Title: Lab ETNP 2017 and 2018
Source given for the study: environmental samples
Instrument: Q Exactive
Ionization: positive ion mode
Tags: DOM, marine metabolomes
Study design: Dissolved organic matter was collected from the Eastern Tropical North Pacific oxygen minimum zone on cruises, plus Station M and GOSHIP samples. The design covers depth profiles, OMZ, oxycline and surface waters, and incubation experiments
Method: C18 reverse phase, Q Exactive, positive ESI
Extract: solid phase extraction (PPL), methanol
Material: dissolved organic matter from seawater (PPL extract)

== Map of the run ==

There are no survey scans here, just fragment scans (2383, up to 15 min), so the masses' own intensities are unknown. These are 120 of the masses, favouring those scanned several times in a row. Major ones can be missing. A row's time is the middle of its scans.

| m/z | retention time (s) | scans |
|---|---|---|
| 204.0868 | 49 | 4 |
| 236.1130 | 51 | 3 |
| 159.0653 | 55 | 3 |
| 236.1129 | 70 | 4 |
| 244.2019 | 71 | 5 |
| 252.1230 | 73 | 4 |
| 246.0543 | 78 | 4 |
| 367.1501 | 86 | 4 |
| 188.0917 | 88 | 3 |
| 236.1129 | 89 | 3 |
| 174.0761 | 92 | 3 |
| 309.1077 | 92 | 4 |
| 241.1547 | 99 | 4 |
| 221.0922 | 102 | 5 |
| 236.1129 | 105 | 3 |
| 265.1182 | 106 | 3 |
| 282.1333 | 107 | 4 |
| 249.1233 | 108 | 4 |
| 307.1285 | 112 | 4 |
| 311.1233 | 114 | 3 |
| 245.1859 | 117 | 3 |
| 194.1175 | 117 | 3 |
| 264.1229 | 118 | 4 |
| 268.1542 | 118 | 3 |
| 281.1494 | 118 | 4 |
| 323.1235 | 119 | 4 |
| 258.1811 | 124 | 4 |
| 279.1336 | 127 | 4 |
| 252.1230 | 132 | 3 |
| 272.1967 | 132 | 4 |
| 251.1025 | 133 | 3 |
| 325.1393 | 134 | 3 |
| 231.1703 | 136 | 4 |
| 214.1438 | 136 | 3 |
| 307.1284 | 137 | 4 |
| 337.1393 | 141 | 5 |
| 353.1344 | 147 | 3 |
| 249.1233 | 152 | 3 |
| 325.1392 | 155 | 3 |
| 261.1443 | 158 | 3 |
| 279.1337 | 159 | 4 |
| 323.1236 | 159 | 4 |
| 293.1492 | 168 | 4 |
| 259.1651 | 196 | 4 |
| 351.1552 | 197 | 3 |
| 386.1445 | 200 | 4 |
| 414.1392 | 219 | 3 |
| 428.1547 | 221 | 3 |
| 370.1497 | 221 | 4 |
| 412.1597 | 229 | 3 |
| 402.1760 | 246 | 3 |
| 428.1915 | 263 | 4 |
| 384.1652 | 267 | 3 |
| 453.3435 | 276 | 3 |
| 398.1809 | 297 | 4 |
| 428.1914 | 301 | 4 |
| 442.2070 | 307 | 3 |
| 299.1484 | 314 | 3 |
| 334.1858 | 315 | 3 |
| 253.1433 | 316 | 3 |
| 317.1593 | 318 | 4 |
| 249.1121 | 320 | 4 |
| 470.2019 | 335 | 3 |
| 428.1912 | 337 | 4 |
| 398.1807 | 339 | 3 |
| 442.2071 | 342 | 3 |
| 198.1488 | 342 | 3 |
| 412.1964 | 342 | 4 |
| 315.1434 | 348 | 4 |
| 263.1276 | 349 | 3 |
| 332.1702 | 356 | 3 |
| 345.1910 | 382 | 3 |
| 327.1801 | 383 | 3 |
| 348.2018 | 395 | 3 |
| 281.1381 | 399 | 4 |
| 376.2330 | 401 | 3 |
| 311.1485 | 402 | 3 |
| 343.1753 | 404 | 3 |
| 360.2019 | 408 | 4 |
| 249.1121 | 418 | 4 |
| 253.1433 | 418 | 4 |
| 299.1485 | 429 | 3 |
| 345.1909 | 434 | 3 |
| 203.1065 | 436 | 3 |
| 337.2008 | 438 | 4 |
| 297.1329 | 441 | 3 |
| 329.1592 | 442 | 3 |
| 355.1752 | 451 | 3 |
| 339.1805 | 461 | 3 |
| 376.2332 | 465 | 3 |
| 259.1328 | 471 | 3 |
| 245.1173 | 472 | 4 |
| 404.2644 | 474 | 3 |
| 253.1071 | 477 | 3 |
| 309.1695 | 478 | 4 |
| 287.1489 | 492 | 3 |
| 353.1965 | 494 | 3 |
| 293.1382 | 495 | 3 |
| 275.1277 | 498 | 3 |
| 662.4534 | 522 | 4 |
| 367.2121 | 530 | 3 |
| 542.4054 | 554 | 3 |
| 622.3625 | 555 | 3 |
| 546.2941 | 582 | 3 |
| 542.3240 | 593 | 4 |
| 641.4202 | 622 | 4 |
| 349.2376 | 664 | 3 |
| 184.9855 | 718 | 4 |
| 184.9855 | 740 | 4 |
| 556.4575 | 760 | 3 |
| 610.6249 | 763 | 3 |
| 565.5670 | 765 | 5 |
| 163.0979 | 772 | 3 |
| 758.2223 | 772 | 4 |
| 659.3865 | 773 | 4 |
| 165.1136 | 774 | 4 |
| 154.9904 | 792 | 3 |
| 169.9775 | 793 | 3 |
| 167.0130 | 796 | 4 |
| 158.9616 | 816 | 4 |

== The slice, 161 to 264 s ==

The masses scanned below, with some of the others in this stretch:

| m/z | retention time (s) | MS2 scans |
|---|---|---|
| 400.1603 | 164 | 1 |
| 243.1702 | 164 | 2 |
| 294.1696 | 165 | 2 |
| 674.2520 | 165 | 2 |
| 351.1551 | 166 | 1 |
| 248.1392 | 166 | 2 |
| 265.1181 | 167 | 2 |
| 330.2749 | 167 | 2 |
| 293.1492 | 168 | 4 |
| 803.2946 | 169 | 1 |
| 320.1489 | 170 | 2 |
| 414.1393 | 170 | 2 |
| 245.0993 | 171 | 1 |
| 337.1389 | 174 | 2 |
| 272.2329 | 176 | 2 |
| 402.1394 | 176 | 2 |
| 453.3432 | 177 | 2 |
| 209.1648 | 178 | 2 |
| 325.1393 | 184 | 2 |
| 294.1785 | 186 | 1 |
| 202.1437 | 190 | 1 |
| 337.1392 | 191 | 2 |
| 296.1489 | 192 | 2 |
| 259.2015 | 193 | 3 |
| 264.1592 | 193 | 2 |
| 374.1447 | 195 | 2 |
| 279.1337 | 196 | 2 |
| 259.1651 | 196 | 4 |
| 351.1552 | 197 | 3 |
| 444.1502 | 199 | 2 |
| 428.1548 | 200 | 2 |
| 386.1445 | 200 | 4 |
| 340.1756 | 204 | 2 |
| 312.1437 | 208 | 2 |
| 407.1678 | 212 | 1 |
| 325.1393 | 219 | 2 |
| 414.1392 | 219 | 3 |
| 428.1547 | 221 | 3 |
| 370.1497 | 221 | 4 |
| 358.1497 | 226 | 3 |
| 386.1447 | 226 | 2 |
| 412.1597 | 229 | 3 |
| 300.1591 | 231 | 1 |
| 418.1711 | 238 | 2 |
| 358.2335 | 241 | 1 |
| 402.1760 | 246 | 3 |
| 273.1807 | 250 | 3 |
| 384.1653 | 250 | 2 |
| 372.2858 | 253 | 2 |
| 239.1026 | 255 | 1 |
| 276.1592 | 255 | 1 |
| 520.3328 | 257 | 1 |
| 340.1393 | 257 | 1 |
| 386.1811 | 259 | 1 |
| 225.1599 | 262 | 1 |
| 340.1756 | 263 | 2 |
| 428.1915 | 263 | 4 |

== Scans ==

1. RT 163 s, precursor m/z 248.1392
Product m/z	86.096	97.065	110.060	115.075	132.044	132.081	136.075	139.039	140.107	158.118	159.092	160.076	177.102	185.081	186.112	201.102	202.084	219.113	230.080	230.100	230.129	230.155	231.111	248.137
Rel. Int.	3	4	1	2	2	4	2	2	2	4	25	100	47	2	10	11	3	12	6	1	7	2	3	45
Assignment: [M+H]+ of C13H17N3O2; best candidate, uncertain: 3-amino-N-[2-(5-hydroxy-1H-indol-3-yl)ethyl]propanamide, NCCC(=O)NCCc1c[nH]c2ccc(O)cc12.
Candidates for C13H17N3O2 [M+H]+, with the chance of each: 68% 3-amino-N-[2-(5-hydroxy-1H-indol-3-yl)ethyl]propanamide, NCCC(=O)NCCc1c[nH]c2ccc(O)cc12 | 32% not listed
Assigned peaks: 97.065 C6H9O+ | 159.092 C10H11N2+ (C3H7NO2 lost) | 160.076 C10H10NO+ (C3H8N2O lost) | 177.102 C10H13N2O+ (C3H5NO lost) | 201.102 C12H13N2O+ (CH5NO lost) | 219.113 C12H15N2O2+ (CH3N lost) | 230.129 C13H16N3O+ (H2O lost) | 248.137 C13H18N3O2+ precursor

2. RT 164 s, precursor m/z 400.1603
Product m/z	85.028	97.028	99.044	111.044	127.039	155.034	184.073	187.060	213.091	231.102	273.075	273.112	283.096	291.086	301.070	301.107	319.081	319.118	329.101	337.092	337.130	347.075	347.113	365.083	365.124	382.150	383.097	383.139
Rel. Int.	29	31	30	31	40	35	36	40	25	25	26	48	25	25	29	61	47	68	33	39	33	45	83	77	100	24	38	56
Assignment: Losses from the precursor: H2O to 382.150. By mass alone: 127.039 C6H7O3+, 111.044 C6H7O2+, 99.044 C5H7O2+, 97.028 C5H5O2+, 85.028 C4H5O2+.

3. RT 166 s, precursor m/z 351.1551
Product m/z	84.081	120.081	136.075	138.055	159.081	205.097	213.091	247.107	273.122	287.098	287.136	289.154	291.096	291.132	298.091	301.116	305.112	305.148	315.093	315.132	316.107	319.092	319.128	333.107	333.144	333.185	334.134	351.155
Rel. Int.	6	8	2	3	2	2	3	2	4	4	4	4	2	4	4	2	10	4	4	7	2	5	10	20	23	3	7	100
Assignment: C17H23N2O6+; most likely C17H22N2O6 as [M+H]+. No structure assigned.
Candidates for C17H22N2O6 [M+H]+, with the chance of each: 12% NC1C2C(CC(=O)O)OCC=C3CN4CCC1(C(=O)C(=O)O)C4CC32 | 88% not listed
Assigned peaks: 84.081 C5H10N+ | 120.081 C8H10N+ | 136.075 C8H10NO+ | 138.055 C7H8NO2+ | 159.081 C11H11O+ | 205.097 C11H13N2O2+ | 213.091 C14H13O2+ | 247.107 C13H15N2O3+ | 287.136 C13H21NO6+• | 289.154 C16H21N2O3+ (CH2O3 lost) | 305.112 C15H17N2O5+ (C2H6O lost) | 319.128 C16H19N2O5+ (CH4O lost) | 333.144 C17H21N2O5+ (H2O lost) | 351.155 C17H23N2O6+ precursor

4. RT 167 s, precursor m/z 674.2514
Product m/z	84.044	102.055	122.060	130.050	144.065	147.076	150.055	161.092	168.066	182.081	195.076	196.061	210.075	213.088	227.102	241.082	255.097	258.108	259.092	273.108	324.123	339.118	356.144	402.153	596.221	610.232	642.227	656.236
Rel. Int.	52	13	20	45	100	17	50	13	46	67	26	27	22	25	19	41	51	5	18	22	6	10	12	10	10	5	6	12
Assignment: C27H40N5O15+; most likely C27H39N5O15 as [M+H]+. No structure assigned.
Assigned peaks: 84.044 C4H6NO+ | 102.055 C4H8NO2+ | 122.060 C7H8NO+ | 130.050 C5H8NO3+ | 144.065 C6H10NO3+ | 147.076 C5H11N2O3+ | 150.055 C8H8NO2+ | 161.092 C6H13N2O3+ | 168.066 C8H10NO3+ | 182.081 C9H12NO3+ | 195.076 C9H11N2O3+ | 196.061 C9H10NO4+ | 210.075 C10H12NO4+ | 213.088 C9H13N2O4+ | 227.102 C10H15N2O4+ | 241.082 C10H13N2O5+ | 255.097 C11H15N2O5+ | 258.108 C10H16N3O5+ | 259.092 C10H15N2O6+ | 273.108 C11H17N2O6+ | 324.123 C19H18NO4+ | 642.227 C26H36N5O14+ (CH4O lost)

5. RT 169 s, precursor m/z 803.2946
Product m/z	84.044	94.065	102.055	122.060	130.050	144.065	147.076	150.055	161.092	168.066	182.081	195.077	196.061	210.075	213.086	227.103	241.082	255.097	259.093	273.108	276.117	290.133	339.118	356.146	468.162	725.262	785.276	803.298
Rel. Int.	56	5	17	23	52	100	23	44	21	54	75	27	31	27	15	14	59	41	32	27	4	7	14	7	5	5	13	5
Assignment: Tentative composition C32H47N6O18+.
Assigned peaks: 84.044 C4H6NO+ | 94.065 C6H8N+ | 102.055 C4H8NO2+ | 122.060 C7H8NO+ | 130.050 C5H8NO3+ | 144.065 C6H10NO3+ | 147.076 C5H11N2O3+ | 150.055 C8H8NO2+ | 161.092 C6H13N2O3+ | 168.066 C8H10NO3+ | 182.081 C9H12NO3+ | 195.077 C9H11N2O3+ | 210.075 C10H12NO4+ | 213.086 C9H13N2O4+ | 227.103 C10H15N2O4+ | 255.097 C11H15N2O5+ | 259.093 C10H15N2O6+ | 273.108 C11H17N2O6+ | 339.118 C15H19N2O7+ | 356.146 C15H22N3O7+ | 725.262 C30H41N6O15+ (C2H6O3 lost) | 803.298 C32H47N6O18+ precursor

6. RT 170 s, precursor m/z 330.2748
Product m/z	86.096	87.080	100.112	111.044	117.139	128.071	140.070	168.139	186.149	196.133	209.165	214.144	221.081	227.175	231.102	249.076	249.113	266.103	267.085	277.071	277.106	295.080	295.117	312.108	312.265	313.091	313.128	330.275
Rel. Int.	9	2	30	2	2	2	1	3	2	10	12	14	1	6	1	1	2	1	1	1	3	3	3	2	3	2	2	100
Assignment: C17H36N3O3+; most likely C17H35N3O3 as [M+H]+. No structure assigned.
Assigned peaks: 86.096 C5H12N+ | 87.080 C5H11O+ | 100.112 C6H14N+ | 111.044 C6H7O2+ | 117.139 C6H17N2+ | 128.071 C6H10NO2+ | 140.070 C7H10NO2+ | 168.139 C10H18NO+ | 186.149 C10H20NO2+ | 214.144 C11H20NO3+ | 227.175 C12H23N2O2+ | 312.265 C17H34N3O2+ (H2O lost) | 330.275 C17H36N3O3+ precursor

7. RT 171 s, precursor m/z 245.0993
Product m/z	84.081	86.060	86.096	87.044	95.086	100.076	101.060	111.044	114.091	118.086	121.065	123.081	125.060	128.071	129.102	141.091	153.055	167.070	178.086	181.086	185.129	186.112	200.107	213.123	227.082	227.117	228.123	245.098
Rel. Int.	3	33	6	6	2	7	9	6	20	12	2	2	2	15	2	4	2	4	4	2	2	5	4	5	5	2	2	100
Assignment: Ranked ion formulas (unconfirmed): C7H13N6O4+, score 0.21. By mass alone: 129.102 C6H13N2O+, 128.071 C6H10NO2+, 121.065 C8H9O+, 114.091 C6H12NO+, 101.060 C5H9O2+, 100.076 C5H10NO+, 95.086 C7H11+, 87.044 C4H7O2+, 86.096 C5H12N+, 86.060 C4H8NO+, 84.081 C5H10N+. Often a marker: 86.096 (leucine or isoleucine immonium); isomers are possible.

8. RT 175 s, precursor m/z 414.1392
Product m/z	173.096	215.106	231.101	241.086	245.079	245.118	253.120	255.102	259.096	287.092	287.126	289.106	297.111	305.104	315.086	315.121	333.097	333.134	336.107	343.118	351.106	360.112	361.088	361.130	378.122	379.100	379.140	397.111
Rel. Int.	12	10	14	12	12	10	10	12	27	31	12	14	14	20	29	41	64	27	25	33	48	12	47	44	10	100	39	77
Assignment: Ion formula C18H24NO10+; adduct and structure open.

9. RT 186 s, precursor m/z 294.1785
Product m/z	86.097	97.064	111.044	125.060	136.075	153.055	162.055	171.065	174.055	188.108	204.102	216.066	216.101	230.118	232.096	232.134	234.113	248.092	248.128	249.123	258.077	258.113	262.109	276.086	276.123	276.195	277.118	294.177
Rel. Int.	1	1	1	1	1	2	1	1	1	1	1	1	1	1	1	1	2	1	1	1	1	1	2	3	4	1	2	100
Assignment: By mass alone: 125.060 C7H9O2+, 111.044 C6H7O2+, 97.064 C6H9O+, 86.097 C5H12N+.

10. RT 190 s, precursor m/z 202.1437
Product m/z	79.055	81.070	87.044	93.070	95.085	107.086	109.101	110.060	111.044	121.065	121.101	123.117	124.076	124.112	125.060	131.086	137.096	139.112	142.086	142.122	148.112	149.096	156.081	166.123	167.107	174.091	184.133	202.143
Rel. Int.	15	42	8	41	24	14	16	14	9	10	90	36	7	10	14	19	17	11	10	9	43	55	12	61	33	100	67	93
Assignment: C10H20NO3+; most likely C10H19NO3 as [M+H]+. No structure assigned.
Assigned peaks: 79.055 C6H7+ | 81.070 C6H9+ | 87.044 C4H7O2+ | 93.070 C7H9+ | 95.085 C7H11+ | 107.086 C8H11+ | 109.101 C8H13+ (C2H7NO3 lost) | 110.060 C6H8NO+ | 111.044 C6H7O2+ | 121.065 C8H9O+ | 121.101 C9H13+ | 123.117 C9H15+ (CH5NO3 lost) | 124.076 C7H10NO+ | 124.112 C8H14N+ (C2H6O3 lost) | 125.060 C7H9O2+ | 131.086 C10H11+ | 137.096 C9H13O+ | 139.112 C9H15O+ (CH5NO2 lost) | 142.086 C7H12NO2+ (C3H8O lost) | 142.122 C8H16NO+ (C2H4O2 lost) | 148.112 C10H14N+ (3 H2O lost) | 149.096 C10H13O+ (2 H2O + NH3 lost) | 166.123 C10H16NO+ (2 H2O lost) | 167.107 C10H15O2+ (H2O + NH3 lost) | 184.133 C10H18NO2+ (H2O lost) | 202.143 C10H20NO3+ precursor

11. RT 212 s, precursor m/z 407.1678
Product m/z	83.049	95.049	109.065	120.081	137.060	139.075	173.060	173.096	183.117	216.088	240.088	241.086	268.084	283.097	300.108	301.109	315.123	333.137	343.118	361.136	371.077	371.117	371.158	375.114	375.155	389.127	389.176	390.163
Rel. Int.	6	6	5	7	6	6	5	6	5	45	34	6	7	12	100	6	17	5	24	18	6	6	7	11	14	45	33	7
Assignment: By mass alone: 120.081 C8H10N+, 109.065 C7H9O+, 95.049 C6H7O+, 83.049 C5H7O+.

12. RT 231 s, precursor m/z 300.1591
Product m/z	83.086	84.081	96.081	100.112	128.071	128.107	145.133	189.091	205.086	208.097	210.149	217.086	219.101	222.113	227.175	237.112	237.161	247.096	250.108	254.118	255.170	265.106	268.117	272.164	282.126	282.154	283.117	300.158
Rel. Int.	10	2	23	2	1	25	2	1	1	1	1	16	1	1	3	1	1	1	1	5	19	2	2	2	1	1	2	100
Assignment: Tentative composition C18H22NO3+. A better scan would help confirm this.
Assigned peaks: 83.086 C6H11+ | 84.081 C5H10N+ | 96.081 C6H10N+ | 100.112 C6H14N+ | 128.071 C6H10NO2+ | 128.107 C7H14NO+ | 217.086 C13H13O3+ (C5H9N lost) | 219.101 C13H15O3+ (C5H7N lost) | 254.118 C16H16NO2+ (C2H6O lost) | 272.164 C17H22NO2+ (CO lost) | 300.158 C18H22NO3+ precursor

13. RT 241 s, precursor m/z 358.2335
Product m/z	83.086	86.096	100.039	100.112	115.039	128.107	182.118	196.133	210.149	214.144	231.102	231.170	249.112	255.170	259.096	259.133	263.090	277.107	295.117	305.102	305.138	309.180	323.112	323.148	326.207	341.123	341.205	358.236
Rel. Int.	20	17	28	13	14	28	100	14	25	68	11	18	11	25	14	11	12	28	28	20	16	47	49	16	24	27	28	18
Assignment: Losses from the precursor: CH4O to 326.207. By mass alone: 128.107 C7H14NO+, 115.039 C5H7O3+, 100.112 C6H14N+, 100.039 C4H6NO2+, 86.096 C5H12N+, 83.086 C6H11+. Often a marker: 86.096 (leucine or isoleucine immonium); isomers are possible.

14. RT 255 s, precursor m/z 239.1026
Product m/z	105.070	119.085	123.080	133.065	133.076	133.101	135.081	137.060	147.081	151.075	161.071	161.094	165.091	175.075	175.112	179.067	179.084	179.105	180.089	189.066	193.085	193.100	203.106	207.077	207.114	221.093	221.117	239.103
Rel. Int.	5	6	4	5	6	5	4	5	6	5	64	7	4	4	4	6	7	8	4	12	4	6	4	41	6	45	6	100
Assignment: C11H15N2O4+; most likely C11H14N2O4 as [M+H]+. No structure assigned.
Candidates for C11H14N2O4 [M+H]+, with the chance of each: 17% 3-[5-(3-methoxy-3-oxopropyl)pyrazin-2-yl]propanoic acid, COC(=O)CCc1cnc(CCC(=O)O)cn1 | 83% not listed
Assigned peaks: 105.070 C8H9+ | 119.085 C9H11+ | 123.080 C8H11O+ | 133.065 C9H9O+ | 133.076 C8H9N2+ | 133.101 C10H13+ | 135.081 C9H11O+ | 137.060 C8H9O2+ | 147.081 C10H11O+ (CH4N2O3 lost) | 151.075 C9H11O2+ (C2H4N2O2 lost) | 161.071 C9H9N2O+ (C2H6O3 lost) | 165.091 C10H13O2+ (CH2N2O2 lost) | 189.066 C10H9N2O2+ | 207.077 C10H11N2O3+ (CH4O lost) | 239.103 C11H15N2O4+ precursor

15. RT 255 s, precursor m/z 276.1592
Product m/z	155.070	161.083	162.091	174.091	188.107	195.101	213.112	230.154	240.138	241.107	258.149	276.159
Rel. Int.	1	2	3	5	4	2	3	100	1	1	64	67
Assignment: C16H22NO3+; most likely C16H21NO3 as [M+H]+. No structure assigned.
Assigned peaks: 174.091 C11H12NO+ | 230.154 C15H20NO+ (CH2O2 lost) | 258.149 C16H20NO2+ (H2O lost) | 276.159 C16H22NO3+ precursor

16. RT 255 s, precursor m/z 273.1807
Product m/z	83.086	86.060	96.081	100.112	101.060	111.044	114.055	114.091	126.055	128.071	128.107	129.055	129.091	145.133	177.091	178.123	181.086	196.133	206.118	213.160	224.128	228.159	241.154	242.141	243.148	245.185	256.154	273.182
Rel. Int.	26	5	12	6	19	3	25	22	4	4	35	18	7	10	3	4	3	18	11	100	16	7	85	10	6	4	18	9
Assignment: Ion formula C13H25N2O4+; adduct and structure open.
Assigned peaks: 83.086 C6H11+ | 86.060 C4H8NO+ | 96.081 C6H10N+ | 100.112 C6H14N+ | 101.060 C5H9O2+ | 114.055 C5H8NO2+ | 114.091 C6H12NO+ | 126.055 C6H8NO2+ | 128.071 C6H10NO2+ | 128.107 C7H14NO+ | 129.055 C6H9O3+ | 129.091 C7H13O2+ | 145.133 C7H17N2O+ | 178.123 C11H16NO+ | 196.133 C11H18NO2+ (C2H7NO2 lost) | 206.118 C12H16NO2+ | 213.160 C11H21N2O2+ (C2H4O2 lost) | 224.128 C12H18NO3+ | 228.159 C12H22NO3+ (CH3NO lost) | 241.154 C12H21N2O3+ (CH4O lost) | 245.185 C12H25N2O3+ (CO lost) | 256.154 C13H22NO4+ (NH3 lost) | 273.182 C13H25N2O4+ precursor

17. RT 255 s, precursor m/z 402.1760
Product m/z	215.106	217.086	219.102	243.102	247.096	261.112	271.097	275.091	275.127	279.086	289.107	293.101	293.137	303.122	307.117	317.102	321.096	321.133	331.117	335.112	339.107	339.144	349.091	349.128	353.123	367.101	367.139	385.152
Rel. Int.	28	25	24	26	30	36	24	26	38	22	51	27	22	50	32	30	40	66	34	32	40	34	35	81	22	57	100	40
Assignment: C18H28NO9+; most likely C18H24O9 as [M+NH4]+. No structure assigned.
Assigned peaks: 215.106 C14H15O2+ | 217.086 C13H13O3+ | 219.102 C13H15O3+ | 243.102 C15H15O3+ | 261.112 C15H17O4+ | 271.097 C16H15O4+ | 275.091 C15H15O5+ | 275.127 C16H19O4+ | 289.107 C16H17O5+ | 293.101 C15H17O6+ | 293.137 C16H21O5+ | 303.122 C17H19O5+ | 307.117 C16H19O6+ | 317.102 C17H17O6+ | 321.096 C16H17O7+ | 321.133 C17H21O6+ | 331.117 C18H19O6+ | 335.112 C17H19O7+ | 339.107 C16H19O8+ | 339.144 C17H23O7+ (CH5NO2 lost) | 349.128 C18H21O7+ (2 H2O + NH3 lost) | 353.123 C17H21O8+ | 367.139 C18H23O8+ (H2O + NH3 lost)

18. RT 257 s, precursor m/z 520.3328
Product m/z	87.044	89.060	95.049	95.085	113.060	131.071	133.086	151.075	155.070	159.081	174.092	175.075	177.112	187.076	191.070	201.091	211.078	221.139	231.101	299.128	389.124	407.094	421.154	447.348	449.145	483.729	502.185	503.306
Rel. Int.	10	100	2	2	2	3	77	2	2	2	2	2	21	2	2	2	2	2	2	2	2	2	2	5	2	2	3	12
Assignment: Formula C22H46O12, ion [M+NH4]+. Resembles undecaethylene glycol (C(COCCO)OCCOCCOCCOCCOCCOCCOCCOCCOCCO) but not peak for peak; possibly an isomer.
Assigned peaks: 87.044 C4H7O2+ | 89.060 C4H9O2+ | 131.071 C6H11O3+ | 133.086 C6H13O3+ | 177.112 C8H17O4+ | 221.139 C10H21O5+ | 503.306 C22H47O12+ (NH3 lost)

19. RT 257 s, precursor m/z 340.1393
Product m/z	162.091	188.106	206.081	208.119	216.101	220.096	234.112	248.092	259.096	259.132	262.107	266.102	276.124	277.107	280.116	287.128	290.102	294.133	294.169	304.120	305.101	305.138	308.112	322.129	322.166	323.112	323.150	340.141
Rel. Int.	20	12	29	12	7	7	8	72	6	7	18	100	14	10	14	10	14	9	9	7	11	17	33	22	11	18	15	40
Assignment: Ion formula C16H22NO7+; adduct and structure open.
Assigned peaks: 162.091 C10H12NO+ | 188.106 C12H14NO+ | 206.081 C11H12NO3+ | 216.101 C13H14NO2+ | 220.096 C12H14NO3+ | 234.112 C13H16NO3+ | 248.092 C13H14NO4+ (C3H8O3 lost) | 259.096 C15H15O4+ | 262.107 C14H16NO4+ (C2H6O3 lost) | 266.102 C13H16NO5+ (C3H6O2 lost) | 277.107 C15H17O5+ (CH5NO2 lost) | 290.102 C15H16NO5+ | 294.133 C15H20NO5+ (CH2O2 lost) | 305.101 C16H17O6+ (H2O + NH3 lost) | 308.112 C15H18NO6+ (CH4O lost) | 322.129 C16H20NO6+ (H2O lost) | 323.112 C16H19O7+ (NH3 lost) | 340.141 C16H22NO7+ precursor

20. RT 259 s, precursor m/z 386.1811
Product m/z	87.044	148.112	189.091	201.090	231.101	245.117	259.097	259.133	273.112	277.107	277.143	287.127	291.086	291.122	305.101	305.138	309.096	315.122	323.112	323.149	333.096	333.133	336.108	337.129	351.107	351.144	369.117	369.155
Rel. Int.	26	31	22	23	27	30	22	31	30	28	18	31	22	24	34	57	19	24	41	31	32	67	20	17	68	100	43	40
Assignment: Ion formula C18H28NO8+; adduct and structure open.
Assigned peaks: 87.044 C4H7O2+ | 189.091 C12H13O2+ | 201.090 C13H13O2+ | 245.117 C15H17O3+ | 259.133 C16H19O3+ | 273.112 C16H17O4+ | 277.107 C15H17O5+ | 277.143 C16H21O4+ | 287.127 C17H19O4+ | 291.086 C15H15O6+ | 291.122 C16H19O5+ | 305.101 C16H17O6+ | 305.138 C17H21O5+ | 309.096 C15H17O7+ | 315.122 C18H19O5+ | 323.112 C16H19O7+ | 323.149 C17H23O6+ (CH5NO2 lost) | 333.133 C18H21O6+ (2 H2O + NH3 lost) | 337.129 C17H21O7+ | 351.144 C18H23O7+ (H2O + NH3 lost) | 369.155 C18H25O8+ (NH3 lost)

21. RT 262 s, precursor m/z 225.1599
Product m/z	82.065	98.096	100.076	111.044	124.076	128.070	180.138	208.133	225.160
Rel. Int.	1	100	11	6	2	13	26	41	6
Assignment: Ion formula C12H21N2O2+; adduct and structure open.
Assigned peaks: 98.096 C6H12N+ | 100.076 C5H10NO+ | 111.044 C6H7O2+ | 128.070 C6H10NO2+ (C6H11N lost) | 180.138 C11H18NO+ (CH3NO lost) | 208.133 C12H18NO2+ (NH3 lost) | 225.160 C12H21N2O2+ precursor

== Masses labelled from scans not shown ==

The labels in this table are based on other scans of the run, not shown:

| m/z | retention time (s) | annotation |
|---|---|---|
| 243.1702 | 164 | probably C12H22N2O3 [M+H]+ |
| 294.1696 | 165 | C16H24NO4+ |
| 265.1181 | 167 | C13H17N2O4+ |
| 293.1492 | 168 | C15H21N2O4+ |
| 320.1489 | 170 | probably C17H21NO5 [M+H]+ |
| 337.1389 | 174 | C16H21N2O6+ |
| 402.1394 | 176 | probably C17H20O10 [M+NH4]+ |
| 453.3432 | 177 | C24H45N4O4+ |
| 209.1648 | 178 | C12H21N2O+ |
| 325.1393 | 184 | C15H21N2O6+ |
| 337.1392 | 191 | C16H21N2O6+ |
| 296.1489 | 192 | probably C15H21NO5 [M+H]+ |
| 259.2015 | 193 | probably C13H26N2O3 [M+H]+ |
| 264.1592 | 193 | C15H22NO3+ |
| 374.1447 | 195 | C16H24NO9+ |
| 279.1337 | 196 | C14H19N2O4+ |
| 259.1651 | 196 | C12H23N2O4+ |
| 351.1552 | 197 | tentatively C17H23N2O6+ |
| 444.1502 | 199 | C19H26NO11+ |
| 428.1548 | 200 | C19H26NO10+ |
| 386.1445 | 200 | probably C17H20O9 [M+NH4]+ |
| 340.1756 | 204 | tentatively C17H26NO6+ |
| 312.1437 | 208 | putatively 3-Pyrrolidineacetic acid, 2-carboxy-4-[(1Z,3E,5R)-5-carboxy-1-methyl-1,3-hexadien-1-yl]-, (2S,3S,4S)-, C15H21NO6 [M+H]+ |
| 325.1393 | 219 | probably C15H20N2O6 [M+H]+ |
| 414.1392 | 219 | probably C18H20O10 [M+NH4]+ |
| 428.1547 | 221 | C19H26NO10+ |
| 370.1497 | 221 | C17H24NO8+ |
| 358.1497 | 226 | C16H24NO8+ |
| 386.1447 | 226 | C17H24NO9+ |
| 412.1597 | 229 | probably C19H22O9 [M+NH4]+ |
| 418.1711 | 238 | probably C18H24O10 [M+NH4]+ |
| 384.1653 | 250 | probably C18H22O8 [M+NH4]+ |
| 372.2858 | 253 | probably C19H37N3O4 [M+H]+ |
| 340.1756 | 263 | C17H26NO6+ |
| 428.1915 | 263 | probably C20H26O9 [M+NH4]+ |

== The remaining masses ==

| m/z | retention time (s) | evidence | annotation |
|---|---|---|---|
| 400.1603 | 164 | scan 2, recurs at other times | not assigned (perhaps background, or a peak's tail) |
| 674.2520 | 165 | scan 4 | probably C27H39N5O15 [M+H]+ |
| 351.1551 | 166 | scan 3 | probably C17H22N2O6 [M+H]+ |
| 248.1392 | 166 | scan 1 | tentatively 3-amino-N-[2-(5-hydroxy-1H-indol-3-yl)ethyl]propanamide, C13H17N3O2 [M+H]+ |
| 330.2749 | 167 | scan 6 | probably C17H35N3O3 [M+H]+ |
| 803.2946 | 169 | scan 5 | tentatively C32H47N6O18+ |
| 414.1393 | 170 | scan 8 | probably C18H24NO10+ |
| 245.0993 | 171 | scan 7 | not assigned |
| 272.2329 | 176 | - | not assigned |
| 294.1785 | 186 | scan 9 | not assigned |
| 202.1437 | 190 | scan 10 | probably C10H19NO3 [M+H]+ |
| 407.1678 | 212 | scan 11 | not assigned |
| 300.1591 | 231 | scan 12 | tentatively C18H22NO3+ |
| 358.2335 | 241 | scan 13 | not assigned |
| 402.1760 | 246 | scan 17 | probably C18H24O9 [M+NH4]+ |
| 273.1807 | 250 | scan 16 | C13H25N2O4+ |
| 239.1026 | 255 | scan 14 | probably C11H14N2O4 [M+H]+ |
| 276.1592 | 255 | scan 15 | probably C16H21NO3 [M+H]+ |
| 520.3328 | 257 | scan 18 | tentatively undecaethylene glycol or an isomer, C22H46O12 [M+NH4]+, usually a lab contaminant |
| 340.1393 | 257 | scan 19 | C16H22NO7+ |
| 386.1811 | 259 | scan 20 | C18H28NO8+ |
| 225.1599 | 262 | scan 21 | C12H21N2O2+ |